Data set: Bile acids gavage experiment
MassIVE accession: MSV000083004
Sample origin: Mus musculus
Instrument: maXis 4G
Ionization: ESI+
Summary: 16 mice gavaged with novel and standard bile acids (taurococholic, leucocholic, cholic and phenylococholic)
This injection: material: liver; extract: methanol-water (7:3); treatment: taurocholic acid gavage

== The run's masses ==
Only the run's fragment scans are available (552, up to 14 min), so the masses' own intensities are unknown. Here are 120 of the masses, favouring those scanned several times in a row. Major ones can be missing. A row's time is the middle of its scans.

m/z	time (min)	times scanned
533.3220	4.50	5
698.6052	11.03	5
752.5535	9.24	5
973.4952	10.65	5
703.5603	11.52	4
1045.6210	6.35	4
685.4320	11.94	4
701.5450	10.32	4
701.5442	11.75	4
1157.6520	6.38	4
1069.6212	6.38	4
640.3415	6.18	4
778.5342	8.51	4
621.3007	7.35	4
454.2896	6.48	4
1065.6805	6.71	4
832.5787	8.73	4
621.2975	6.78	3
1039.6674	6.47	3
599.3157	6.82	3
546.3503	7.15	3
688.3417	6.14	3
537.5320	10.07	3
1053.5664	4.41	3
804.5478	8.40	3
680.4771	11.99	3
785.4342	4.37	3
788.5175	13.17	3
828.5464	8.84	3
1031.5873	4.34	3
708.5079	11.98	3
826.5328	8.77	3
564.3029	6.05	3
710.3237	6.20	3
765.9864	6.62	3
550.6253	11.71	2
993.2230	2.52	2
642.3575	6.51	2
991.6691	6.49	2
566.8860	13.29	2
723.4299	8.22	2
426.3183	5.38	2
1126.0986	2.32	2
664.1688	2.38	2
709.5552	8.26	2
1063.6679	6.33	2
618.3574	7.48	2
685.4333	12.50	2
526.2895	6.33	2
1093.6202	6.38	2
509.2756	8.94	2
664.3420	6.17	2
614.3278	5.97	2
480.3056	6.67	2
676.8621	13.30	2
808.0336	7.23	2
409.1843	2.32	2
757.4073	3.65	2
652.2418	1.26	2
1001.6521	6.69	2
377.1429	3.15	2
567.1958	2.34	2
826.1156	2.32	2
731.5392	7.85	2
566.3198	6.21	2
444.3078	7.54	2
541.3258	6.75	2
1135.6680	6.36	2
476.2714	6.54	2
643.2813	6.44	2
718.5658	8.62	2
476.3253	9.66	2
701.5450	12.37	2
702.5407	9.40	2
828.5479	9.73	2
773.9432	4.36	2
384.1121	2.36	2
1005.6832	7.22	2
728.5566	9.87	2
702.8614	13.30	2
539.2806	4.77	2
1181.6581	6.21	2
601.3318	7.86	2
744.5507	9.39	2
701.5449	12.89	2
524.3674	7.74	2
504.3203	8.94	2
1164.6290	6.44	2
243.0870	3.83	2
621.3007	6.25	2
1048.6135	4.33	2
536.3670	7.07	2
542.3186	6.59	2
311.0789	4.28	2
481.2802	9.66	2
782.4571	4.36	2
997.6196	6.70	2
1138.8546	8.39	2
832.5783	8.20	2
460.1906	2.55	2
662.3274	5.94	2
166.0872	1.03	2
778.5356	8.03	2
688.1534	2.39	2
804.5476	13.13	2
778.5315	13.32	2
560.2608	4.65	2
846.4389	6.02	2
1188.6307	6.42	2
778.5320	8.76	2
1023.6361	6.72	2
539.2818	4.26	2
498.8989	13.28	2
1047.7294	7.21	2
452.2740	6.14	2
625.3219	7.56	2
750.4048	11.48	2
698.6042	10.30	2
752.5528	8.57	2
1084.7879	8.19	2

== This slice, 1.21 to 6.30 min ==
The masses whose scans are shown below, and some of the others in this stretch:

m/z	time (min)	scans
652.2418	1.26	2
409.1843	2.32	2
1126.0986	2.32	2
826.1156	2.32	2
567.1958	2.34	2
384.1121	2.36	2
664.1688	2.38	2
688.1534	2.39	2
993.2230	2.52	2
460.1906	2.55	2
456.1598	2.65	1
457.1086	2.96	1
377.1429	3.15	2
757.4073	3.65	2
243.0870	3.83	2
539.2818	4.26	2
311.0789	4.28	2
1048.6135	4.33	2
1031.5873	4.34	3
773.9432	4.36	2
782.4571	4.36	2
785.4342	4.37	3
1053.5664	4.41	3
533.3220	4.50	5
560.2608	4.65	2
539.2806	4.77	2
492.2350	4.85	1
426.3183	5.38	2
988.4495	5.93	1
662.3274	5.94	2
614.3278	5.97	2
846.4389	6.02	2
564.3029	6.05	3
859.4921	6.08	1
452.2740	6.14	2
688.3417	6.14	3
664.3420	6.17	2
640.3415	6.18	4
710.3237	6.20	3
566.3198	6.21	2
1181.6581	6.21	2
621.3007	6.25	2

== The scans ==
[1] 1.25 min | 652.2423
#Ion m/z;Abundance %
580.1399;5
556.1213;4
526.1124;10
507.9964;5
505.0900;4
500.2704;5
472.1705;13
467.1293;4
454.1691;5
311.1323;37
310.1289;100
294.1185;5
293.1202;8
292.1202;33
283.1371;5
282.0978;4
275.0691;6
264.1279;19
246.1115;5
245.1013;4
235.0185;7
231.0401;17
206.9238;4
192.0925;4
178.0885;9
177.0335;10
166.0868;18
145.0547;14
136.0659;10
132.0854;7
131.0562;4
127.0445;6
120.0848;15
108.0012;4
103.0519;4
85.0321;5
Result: C27H42NO17+; most likely C27H41NO17 as [M+H]+. No structure assigned. A better scan would help confirm this. Confidence 0.93.
Peak formulas, by exact mass: m/z 310.1289 C15H20NO6+; m/z 294.1185 C11H20NO8+; m/z 282.0978 C13H16NO6+; m/z 166.0868 C9H12NO2+

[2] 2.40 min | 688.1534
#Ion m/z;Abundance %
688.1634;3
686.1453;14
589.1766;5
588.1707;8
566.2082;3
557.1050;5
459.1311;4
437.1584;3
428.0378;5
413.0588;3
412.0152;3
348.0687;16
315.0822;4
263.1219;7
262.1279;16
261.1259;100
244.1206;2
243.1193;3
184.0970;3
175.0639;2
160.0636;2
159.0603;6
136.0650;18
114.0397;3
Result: C21H35N7O13P2S, seen as [M+H]+; assigned to 3'-Dephosphocoenzyme A, CC(C)(COP(=O)(O)OP(=O)(O)OCC1OC(n2cnc3c(N)ncnc32)C(O)C1O)C(O)C(=O)NCCC(=O)NCCS. Confidence 0.96. Class: Purine nucleotides.
Possible structures for C21H35N7O13P2S [M+H]+ (probability): 96% 3'-Dephosphocoenzyme A, CC(C)(COP(=O)(O)OP(=O)(O)OCC1OC(n2cnc3c(N)ncnc32)C(O)C1O)C(O)C(=O)NCCC(=O)NCCS; 4% other

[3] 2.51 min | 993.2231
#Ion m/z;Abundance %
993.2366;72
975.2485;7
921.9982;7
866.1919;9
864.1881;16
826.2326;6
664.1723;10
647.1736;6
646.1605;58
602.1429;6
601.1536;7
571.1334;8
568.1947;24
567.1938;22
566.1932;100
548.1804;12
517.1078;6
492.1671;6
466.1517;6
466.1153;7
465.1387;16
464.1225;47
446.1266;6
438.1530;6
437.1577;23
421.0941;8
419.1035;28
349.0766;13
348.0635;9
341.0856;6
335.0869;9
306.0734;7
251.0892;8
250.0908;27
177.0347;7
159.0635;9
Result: Best ion formula, uncertain: C36H43N12O18P2+. This ion alone may not settle the call. Confidence 0.66.
Peak formulas, by exact mass: m/z 993.2366 C36H43N12O18P2+ precursor; m/z 864.1881 C31H36N11O15P2+ (C5H7NO3 lost)

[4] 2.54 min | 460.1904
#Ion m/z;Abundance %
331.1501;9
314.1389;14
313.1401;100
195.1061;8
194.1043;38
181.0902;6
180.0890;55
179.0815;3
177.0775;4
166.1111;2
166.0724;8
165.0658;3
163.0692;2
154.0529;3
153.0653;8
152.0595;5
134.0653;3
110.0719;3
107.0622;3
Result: C20H25N7O6, seen as [M+H]+; assigned to 5-methyltetrahydrofolic acid, CN1c2c(nc(N)[nH]c2=O)NCC1CNc1ccc(C(=O)NC(CCC(=O)O)C(=O)O)cc1. Confidence 0.93. Class: Pteridines and derivatives.
Possible structures for C20H25N7O6 [M+H]+ (probability): 93% 5-methyltetrahydrofolic acid, CN1c2c(nc(N)[nH]c2=O)NCC1CNc1ccc(C(=O)NC(CCC(=O)O)C(=O)O)cc1; 7% other
Peak formulas, by exact mass: m/z 194.1043 C8H12N5O+ from *CC1CNc2nc(N)[nH]c(=O)c2N1C; m/z 180.0890 C7H10N5O+ from *C1CNc2nc(N)[nH]c(=O)c2N1C; m/z 166.0724 C6H8N5O+

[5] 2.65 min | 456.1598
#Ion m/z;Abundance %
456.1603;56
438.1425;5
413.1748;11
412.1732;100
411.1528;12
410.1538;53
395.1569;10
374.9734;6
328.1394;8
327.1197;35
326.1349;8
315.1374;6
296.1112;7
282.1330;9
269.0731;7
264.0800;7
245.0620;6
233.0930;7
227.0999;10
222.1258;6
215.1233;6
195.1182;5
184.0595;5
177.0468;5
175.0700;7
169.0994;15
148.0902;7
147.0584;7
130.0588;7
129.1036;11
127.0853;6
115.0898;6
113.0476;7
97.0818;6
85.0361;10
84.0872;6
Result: Mass differences fit CO2 to 412.1732, C5H7NO3 to 327.1197.

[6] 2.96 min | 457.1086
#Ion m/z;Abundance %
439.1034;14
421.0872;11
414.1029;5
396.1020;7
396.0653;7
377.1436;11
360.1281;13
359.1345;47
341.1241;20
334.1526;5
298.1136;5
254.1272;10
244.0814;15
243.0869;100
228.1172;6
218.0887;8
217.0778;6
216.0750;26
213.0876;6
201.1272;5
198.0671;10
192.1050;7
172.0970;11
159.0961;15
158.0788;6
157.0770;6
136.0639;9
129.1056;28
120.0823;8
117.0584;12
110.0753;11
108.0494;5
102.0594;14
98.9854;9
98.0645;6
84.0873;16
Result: [M+H]+ of C17H21N4O9P, probably flavin mononucleotide, Cc1cc2nc3c(O)nc(=O)nc-3n(CC(O)C(O)C(O)COP(=O)(O)O)c2cc1C. Confidence 0.78. Class: Pteridines and derivatives.
Possible structures for C17H21N4O9P [M+H]+ (probability): 78% flavin mononucleotide, Cc1cc2nc3c(O)nc(=O)nc-3n(CC(O)C(O)C(O)COP(=O)(O)O)c2cc1C; 8% Cc1cc2nc3c(=O)[nH]c(=O)nc-3n(CC(O)C(O)C(CO)OP(=O)(O)O)c2cc1C; 5% Cc1cc2nc3c(=O)[nH]c(=O)nc-3n(CC(O)C(OP(=O)(O)O)C(O)CO)c2cc1C; 3% Cc1ccc2c(nc3c(=O)[nH]c(=O)nc-3n2CC(O)C(O)C(O)COP(=O)(O)O)c1C; 6% other
Peak formulas, by exact mass: m/z 439.1034 C17H20N4O8P+ (H2O lost); m/z 359.1345 C17H19N4O5+ from *CC(O)C(O)C(O)Cn1c2nc(=O)nc(O)c-2nc2cc(C)c(C)cc21; m/z 244.0814 C10H14NO6+; m/z 216.0750 C4H15N3O5P+; m/z 213.0876 C9H13N2O4+; m/z 198.0671 C11H8N3O+; m/z 172.0970 C8H14NO3+; m/z 157.0770 C10H9N2+

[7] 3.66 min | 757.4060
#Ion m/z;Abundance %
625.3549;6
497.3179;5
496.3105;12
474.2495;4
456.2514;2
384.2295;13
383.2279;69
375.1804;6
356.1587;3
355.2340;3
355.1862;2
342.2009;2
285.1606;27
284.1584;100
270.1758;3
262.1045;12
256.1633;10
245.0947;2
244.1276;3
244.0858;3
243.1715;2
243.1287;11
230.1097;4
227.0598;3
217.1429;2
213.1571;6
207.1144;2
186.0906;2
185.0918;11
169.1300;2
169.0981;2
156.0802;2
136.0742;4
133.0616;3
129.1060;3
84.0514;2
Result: C40H51F2N10O3+ fits the precursor's mass; [M+H]+ of C40H50F2N10O3. Structure not assigned.
Peak formulas, by exact mass: m/z 243.1287 C15H16FN2+

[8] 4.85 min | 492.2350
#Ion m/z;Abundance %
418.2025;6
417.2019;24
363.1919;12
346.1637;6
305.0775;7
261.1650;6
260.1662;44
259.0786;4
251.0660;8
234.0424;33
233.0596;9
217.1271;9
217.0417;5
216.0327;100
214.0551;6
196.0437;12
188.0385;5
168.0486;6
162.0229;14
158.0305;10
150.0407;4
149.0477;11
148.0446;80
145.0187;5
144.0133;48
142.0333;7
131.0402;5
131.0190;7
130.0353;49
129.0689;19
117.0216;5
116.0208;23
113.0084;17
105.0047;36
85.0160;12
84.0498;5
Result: C21H38N3O8S+; most likely C21H37N3O8S as [M+H]+. No structure assigned. Confidence 0.96. Class: Carboxylic acids and derivatives.
Possible structures for C21H37N3O8S [M+H]+ (probability): 11% CCCCCCCCOC(=O)CCSCC(NC(=O)CCC(N)C(=O)O)C(=O)NCC(=O)O (in silico); 6% CCCCC(CC)COC(=O)CCSCC(NC(=O)CCC(N)C(=O)O)C(=O)NCC(=O)O (in silico); 83% other
Peak formulas, by exact mass: m/z 363.1919 C19H27N2O5+; m/z 346.1637 C11H28N3O7S+ (C10H10O lost); m/z 260.1662 C16H22NO2+; m/z 259.0786 C15H15O2S+; m/z 251.0660 C11H11N2O5+; m/z 217.1271 C11H21O2S+; m/z 216.0327 C8H10NO4S+; m/z 196.0437 C9H10NO2S+; m/z 188.0385 C7H10NO3S+; m/z 168.0486 C8H10NOS+; m/z 162.0229 C5H8NO3S+; m/z 158.0305 C2H8NO7+; m/z 150.0407 C4H8NO5+; m/z 142.0333 C6H8NOS+

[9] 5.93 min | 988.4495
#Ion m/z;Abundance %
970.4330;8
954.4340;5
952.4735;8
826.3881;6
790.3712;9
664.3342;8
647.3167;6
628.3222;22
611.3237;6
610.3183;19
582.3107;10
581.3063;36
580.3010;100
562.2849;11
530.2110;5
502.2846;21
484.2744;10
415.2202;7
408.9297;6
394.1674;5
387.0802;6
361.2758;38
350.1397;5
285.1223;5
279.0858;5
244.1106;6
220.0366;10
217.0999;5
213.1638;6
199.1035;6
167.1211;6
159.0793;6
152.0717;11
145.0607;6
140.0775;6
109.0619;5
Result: By mass alone: 152.0717 C8H10NO2+, 145.0607 C5H9N2O3+.

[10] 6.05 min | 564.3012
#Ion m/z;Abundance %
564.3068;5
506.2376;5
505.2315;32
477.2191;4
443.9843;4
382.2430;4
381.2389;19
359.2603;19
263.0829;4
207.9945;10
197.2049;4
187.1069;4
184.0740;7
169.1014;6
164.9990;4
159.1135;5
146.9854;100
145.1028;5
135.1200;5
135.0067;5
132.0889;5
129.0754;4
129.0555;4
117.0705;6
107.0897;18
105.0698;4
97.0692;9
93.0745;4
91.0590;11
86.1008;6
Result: Probably LPC 20:5, C28H48NO7P, as [M+Na]+. Confidence 0.79.
Peak formulas, by exact mass: m/z 564.3068 C28H48NNaO7P+ precursor; m/z 505.2315 C25H39NaO7P+ (C3H9N lost); m/z 359.2603 C23H35O3+; m/z 169.1014 C13H13+; m/z 146.9854 C4H4O4P+; m/z 129.0555 C6H9O3+; m/z 117.0705 C9H9+

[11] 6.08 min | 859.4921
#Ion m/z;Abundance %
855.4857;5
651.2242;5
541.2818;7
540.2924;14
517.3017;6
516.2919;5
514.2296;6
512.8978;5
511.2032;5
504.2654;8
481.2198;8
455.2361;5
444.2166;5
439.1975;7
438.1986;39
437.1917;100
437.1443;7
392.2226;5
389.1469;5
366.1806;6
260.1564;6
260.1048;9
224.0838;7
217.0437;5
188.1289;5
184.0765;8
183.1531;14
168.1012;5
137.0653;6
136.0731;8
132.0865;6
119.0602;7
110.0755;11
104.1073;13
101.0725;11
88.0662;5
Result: By mass alone: 119.0602 C7H7N2+, 104.1073 C5H14NO+.

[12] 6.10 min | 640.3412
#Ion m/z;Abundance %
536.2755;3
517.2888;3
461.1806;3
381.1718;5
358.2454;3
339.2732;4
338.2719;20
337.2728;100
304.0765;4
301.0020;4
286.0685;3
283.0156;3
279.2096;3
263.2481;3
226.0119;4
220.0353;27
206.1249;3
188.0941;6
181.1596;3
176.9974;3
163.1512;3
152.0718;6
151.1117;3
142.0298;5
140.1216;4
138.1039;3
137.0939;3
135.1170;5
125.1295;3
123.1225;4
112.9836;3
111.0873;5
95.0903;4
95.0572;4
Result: The ion is C29H55NO12P+. A better scan would help confirm this.

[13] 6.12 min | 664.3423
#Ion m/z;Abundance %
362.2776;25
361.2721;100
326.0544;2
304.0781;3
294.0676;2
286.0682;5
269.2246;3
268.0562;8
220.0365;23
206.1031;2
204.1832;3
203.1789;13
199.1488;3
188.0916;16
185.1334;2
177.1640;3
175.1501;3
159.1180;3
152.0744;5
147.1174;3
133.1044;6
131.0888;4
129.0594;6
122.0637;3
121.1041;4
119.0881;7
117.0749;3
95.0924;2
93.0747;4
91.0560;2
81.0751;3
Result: Best ion formula, uncertain: C31H55NO12P+. A better scan would help confirm this.

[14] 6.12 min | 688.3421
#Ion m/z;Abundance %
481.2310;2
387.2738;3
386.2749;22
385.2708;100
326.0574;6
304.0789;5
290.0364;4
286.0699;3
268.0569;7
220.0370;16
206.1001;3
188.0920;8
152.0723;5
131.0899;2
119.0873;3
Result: Best ion formula, uncertain: C33H55NO12P+. Confidence 0.66.
Possible structures for C33H54NO12P [M+H]+ (probability): 33% CCC=CCC=CCC=CCC=CCC=CCC=CCCC(=O)OC(CO)COP(=O)(O)OCCNCC1(O)OCC(O)C(O)C1O; 14% CCC=CCC=CCC=CCC=CCC=CCC=CCCC(=O)OCC(O)COP(=O)(O)OCCNCC1(O)OCC(O)C(O)C1O; 53% other
Peak formulas, by exact mass: m/z 385.2708 C18H42O6P+; m/z 326.0574 C17H13NO4P+; m/z 304.0789 C8H19NO9P+; m/z 220.0370 C7H11NO5P+; m/z 188.0920 C8H14NO4+

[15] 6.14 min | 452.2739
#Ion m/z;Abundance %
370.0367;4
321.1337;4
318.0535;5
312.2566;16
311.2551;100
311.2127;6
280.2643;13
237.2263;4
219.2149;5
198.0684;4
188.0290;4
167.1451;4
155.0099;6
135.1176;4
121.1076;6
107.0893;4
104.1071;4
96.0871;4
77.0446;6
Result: The ion is C21H43NO7P+. A better scan would help confirm this.

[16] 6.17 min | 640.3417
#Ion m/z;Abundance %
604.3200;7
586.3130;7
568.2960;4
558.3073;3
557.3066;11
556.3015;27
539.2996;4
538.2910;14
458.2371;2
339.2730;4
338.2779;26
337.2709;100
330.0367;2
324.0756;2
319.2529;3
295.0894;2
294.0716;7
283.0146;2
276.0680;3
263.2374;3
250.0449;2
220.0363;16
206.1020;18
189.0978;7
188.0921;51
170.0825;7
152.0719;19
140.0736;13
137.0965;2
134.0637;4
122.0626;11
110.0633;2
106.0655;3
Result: The ion is C29H55NO12P+. A better scan would help confirm this.

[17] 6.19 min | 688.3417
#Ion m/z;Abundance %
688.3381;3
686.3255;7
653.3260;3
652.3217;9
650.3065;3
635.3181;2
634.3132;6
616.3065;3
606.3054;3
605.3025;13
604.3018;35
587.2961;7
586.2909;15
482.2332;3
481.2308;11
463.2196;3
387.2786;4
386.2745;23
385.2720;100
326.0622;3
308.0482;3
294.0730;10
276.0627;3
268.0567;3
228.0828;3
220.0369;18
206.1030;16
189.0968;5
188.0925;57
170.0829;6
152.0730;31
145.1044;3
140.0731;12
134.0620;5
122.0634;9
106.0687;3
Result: Tentatively CCC=CCC=CCC=CCC=CCC=CCC=CCCC(=O)OC(CO)COP(=O)(O)OCCNCC1(O)OCC(O)C(O)C1O or a related isomer (C33H54NO12P, [M+H]+). Confidence 0.51.
Possible structures for C33H54NO12P [M+H]+ (probability): 37% CCC=CCC=CCC=CCC=CCC=CCC=CCCC(=O)OC(CO)COP(=O)(O)OCCNCC1(O)OCC(O)C(O)C1O; 33% CCC=CCC=CCC=CCC=CCC=CCC=CCCC(=O)OCC(O)COP(=O)(O)OCCNCC1(O)OCC(O)C(O)C1O; 30% other
Peak formulas, by exact mass: m/z 604.3018 C29H49O11P+•; m/z 586.2909 C29H47O10P+•; m/z 385.2720 C18H42O6P+; m/z 294.0730 C10H17NO7P+; m/z 220.0369 C7H11NO5P+; m/z 206.1030 C8H16NO5+; m/z 188.0925 C8H14NO4+

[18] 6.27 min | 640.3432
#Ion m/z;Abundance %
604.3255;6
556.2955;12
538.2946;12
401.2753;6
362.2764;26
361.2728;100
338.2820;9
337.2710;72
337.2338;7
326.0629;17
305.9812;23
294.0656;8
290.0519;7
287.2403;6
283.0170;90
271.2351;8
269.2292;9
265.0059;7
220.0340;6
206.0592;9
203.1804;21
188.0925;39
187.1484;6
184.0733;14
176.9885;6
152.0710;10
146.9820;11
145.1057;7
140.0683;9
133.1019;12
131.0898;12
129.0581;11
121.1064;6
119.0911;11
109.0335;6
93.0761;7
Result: Best ion formula, uncertain: C29H55NO12P+. A better scan would help confirm this. Confidence 0.72.
Peak formulas, by exact mass: m/z 604.3255 C29H51NO10P+ (2 H2O lost); m/z 538.2946 C28H45NO7P+; m/z 361.2728 C23H37O3+; m/z 338.2820 C17H41NO3P+; m/z 326.0629 C10H17NO9P+; m/z 290.0519 C10H12NO9+; m/z 283.0170 C15H8O4P+; m/z 206.0592 C7H13NO4P+; m/z 203.1804 C15H23+; m/z 188.0925 C8H14NO4+; m/z 187.1484 C14H19+; m/z 184.0733 C5H15NO4P+; m/z 152.0710 C8H10NO2+; m/z 133.1019 C10H13+; m/z 129.0581 C9H7N+•

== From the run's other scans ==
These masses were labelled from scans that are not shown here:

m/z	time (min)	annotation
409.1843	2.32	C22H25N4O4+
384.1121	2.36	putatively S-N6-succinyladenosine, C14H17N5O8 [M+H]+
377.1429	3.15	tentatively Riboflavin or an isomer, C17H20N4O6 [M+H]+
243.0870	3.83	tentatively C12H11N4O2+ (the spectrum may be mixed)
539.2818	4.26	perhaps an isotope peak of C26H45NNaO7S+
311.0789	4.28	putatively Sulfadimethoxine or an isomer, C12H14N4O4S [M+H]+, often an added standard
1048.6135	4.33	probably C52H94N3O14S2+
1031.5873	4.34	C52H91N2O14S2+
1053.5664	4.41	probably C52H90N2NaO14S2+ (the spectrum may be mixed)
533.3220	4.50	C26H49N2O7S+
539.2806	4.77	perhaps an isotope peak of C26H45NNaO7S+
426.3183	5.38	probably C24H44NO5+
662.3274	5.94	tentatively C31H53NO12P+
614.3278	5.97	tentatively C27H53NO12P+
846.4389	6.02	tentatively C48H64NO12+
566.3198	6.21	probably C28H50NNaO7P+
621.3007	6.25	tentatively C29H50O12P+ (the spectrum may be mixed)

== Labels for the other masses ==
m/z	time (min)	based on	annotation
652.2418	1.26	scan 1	probably C27H41NO17 [M+H]+
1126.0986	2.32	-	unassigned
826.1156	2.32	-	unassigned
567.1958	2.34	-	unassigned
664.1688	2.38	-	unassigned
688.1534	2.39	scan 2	3'-Dephosphocoenzyme A, C21H35N7O13P2S [M+H]+
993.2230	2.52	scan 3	tentatively C36H43N12O18P2+
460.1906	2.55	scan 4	5-methyltetrahydrofolic acid, C20H25N7O6 [M+H]+
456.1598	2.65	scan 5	unassigned
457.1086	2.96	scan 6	likely flavin mononucleotide, C17H21N4O9P [M+H]+
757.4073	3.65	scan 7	probably C40H50F2N10O3 [M+H]+
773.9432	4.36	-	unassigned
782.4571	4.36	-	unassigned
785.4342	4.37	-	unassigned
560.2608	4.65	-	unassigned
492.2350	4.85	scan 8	probably C21H37N3O8S [M+H]+
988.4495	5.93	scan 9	unassigned
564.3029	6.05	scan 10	likely LPC 20:5, C28H48NO7P [M+Na]+
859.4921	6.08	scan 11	unassigned
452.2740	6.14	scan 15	probably C21H43NO7P+
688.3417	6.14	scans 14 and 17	tentatively CCC=CCC=CCC=CCC=CCC=CCC=CCCC(=O)OC(CO)COP(=O)(O)OCCNCC1(O)OCC(O)C(O)C1O or an isomer, C33H54NO12P [M+H]+
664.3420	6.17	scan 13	tentatively C31H55NO12P+
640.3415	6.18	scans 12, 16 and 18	probably C29H55NO12P+
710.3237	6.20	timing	probably [M+Na]+ of the molecule that gives 688.3417 (C33H54NO12P)
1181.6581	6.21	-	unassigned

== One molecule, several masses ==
- At 6.14 min, 2 masses probably come from one molecule, tentatively CCC=CCC=CCC=CCC=CCC=CCC=CCCC(=O)OC(CO)COP(=O)(O)OCCNCC1(O)OCC(O)C(O)C1O or an isomer (C33H54NO12P): 688.3417 [M+H]+ and 710.3237 [M+Na]+.